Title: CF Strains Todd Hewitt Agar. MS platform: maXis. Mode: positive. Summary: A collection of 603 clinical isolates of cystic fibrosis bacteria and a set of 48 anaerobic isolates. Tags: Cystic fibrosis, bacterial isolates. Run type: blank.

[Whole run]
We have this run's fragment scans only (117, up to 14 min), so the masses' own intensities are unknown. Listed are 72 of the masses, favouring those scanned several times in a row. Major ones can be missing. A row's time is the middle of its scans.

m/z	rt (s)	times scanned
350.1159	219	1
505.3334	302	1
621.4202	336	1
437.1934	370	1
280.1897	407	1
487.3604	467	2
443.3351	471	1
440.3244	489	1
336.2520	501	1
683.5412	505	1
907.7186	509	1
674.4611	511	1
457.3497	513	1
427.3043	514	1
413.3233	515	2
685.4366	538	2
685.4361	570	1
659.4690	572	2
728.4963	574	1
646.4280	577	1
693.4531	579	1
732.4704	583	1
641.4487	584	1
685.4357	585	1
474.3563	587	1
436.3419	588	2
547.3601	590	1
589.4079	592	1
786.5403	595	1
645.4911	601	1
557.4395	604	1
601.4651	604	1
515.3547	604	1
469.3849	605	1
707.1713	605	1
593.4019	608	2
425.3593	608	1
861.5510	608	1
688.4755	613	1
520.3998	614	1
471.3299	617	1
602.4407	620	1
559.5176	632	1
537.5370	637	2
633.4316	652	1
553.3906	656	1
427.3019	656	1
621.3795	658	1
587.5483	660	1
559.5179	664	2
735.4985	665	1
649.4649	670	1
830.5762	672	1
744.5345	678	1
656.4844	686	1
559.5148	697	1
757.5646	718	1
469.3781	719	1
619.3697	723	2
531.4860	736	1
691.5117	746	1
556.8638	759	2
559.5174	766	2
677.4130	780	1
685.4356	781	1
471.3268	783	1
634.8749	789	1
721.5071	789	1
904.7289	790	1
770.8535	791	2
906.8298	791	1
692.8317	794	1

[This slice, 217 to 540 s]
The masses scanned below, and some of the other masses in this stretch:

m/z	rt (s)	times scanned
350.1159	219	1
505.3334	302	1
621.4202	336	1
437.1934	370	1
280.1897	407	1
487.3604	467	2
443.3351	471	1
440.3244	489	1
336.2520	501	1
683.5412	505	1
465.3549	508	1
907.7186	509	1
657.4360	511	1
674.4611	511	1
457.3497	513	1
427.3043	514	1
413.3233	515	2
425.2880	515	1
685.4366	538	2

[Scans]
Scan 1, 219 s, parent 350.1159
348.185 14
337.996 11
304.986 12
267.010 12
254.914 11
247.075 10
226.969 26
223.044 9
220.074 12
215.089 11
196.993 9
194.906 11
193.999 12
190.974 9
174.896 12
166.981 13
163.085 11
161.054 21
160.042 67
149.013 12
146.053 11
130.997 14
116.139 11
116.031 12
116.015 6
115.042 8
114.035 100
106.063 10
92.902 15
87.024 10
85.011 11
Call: Ion formula C16H20N3O4S+; adduct and structure open.

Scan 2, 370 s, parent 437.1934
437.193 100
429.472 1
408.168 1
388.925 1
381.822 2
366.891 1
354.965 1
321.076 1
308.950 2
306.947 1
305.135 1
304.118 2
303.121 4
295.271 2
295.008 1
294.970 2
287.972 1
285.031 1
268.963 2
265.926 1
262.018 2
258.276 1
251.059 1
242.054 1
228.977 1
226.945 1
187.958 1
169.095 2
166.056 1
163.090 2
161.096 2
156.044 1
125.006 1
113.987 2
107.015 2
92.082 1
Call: Tentative composition C24H30NaO6+. This ion alone may not settle the call.

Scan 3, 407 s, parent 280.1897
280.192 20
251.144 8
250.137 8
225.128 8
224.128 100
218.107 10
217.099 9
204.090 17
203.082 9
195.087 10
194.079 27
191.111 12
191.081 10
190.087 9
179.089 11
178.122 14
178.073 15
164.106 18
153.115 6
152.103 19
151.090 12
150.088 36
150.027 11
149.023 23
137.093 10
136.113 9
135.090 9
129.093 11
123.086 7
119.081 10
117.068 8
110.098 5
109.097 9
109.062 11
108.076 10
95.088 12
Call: Likely formula C16H25NO3 ([M+H]+, ion C16H26NO3+). Much of the strong signal is not assigned to this ion.

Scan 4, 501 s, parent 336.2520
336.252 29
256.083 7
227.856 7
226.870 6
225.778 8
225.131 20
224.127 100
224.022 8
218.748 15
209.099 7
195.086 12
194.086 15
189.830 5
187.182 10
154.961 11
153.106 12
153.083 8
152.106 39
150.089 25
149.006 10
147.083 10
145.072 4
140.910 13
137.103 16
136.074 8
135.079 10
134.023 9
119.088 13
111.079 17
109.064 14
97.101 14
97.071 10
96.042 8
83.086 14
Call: Ion formula C20H34NO3+; adduct and structure open.
Annotated peaks: 83.086 C6H11+ | 97.101 C7H13+ | 109.064 C7H9O+ | 111.079 C7H11O+ | 134.023 C7H4NO2+ | 135.079 C9H11O+ | 136.074 C8H10NO+ | 152.106 C9H14NO+ | 224.127 C12H18NO3+ | 336.252 C20H34NO3+ precursor

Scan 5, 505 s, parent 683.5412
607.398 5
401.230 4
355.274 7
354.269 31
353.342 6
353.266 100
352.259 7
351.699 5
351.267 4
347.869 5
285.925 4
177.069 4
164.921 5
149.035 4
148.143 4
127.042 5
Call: Ion formula C38H76NaO8+; adduct and structure open. This scan alone may not settle the call.
Annotated peaks: 353.342 C23H45O2+

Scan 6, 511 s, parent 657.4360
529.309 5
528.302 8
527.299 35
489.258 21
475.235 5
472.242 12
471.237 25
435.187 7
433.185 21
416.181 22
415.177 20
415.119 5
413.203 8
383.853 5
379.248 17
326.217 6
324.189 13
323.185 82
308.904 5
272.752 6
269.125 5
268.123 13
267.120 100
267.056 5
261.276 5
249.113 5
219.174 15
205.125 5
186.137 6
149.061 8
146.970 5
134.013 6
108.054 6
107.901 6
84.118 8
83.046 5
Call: [M+H]+ of C39H60O8; best candidate, uncertain: CC(C)(C)c1cc(CCC(=O)OCC(CO)(CO)COC(=O)CCc2cc(C(C)(C)C)c(O)c(C(C)(C)C)c2)cc(C(C)(C)C)c1O.
Annotated peaks: 219.174 C15H23O+ | 249.113 C14H17O4+ | 267.120 C14H19O5+ | 323.185 C18H27O5+ | 379.248 C22H35O5+ | 415.177 C23H27O7+ | 433.185 C23H29O8+ | 471.237 C27H35O7+ | 475.235 C26H35O8+ | 527.299 C31H43O7+
Ranked candidates for C39H60O8 [M+H]+: CC(C)(C)c1cc(CCC(=O)OCC(CO)(CO)COC(=O)CCc2cc(C(C)(C)C)c(O)c(C(C)(C)C)c2)cc(C(C)(C)C)c1O 0.60 | CC(C)(C)c1cc(CCC(=O)OCC(C)(COC(=O)CCc2cc(C(C)(C)C)c(O)c(C(C)(C)C)c2)C(O)O)cc(C(C)(C)C)c1O 0.07 | something else 0.33

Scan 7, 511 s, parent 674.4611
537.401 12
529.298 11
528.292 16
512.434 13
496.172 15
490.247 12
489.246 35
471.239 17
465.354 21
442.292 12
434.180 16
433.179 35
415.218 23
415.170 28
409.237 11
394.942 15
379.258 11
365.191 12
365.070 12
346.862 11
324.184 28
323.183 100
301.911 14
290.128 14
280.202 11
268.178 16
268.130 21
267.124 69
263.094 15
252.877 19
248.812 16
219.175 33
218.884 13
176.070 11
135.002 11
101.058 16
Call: Elutes with scan 6, and the two masses fit one molecule, C39H60O8, as [M+H]+ there and [M+NH4]+ here. The ion is then C39H64NO8+.
Annotated peaks: 176.070 C10H10NO2+ | 219.175 C15H23O+ | 323.183 C18H27O5+ | 365.191 C27H25O+ | 442.292 C27H40NO4+ | 465.354 C28H49O5+ | 489.246 C27H37O8+

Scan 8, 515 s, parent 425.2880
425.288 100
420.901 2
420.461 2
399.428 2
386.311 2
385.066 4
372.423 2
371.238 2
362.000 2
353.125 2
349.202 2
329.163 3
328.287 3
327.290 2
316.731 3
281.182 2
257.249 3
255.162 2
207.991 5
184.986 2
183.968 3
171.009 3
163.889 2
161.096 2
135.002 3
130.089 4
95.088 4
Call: Tentative composition C22H42NaO6+. This scan alone may not settle the call.

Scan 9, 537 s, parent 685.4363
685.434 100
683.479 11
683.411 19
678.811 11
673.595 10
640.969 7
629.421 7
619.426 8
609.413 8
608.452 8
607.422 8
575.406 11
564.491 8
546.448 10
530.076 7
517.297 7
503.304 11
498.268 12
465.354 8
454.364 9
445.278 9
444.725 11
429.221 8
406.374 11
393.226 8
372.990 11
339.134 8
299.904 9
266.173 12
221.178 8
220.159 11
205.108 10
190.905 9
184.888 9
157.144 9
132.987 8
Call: Ion formula C42H63NaO4P+; adduct and structure open. This ion alone may not settle the call.

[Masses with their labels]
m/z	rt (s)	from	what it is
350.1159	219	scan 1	probably C16H20N3O4S+
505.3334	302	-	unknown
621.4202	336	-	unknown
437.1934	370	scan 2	tentatively C24H30NaO6+
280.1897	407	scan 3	probably C16H25NO3 [M+H]+ (the spectrum may be mixed)
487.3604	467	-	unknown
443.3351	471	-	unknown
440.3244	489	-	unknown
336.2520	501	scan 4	C20H34NO3+
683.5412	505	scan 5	probably C38H76NaO8+
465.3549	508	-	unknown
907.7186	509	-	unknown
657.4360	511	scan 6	tentatively CC(C)(C)c1cc(CCC(=O)OCC(CO)(CO)COC(=O)CCc2cc(C(C)(C)C)c(O)c(C(C)(C)C)c2)cc(C(C)(C)C)c1O, C39H60O8 [M+H]+, usually a lab contaminant
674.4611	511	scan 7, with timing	probably [M+NH4]+ of the molecule that gives 657.4360 (C39H60O8), usually a lab contaminant
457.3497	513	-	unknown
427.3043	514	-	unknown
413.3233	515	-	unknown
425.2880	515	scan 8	tentatively C22H42NaO6+
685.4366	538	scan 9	probably C42H63NaO4P+

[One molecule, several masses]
- At 511 s, 2 masses probably come from one molecule, tentatively CC(C)(C)c1cc(CCC(=O)OCC(CO)(CO)COC(=O)CCc2cc(C(C)(C)C)c(O)c(C(C)(C)C)c2)cc(C(C)(C)C)c1O (C39H60O8), usually a lab contaminant: 657.4360 [M+H]+ and 674.4611 [M+NH4]+.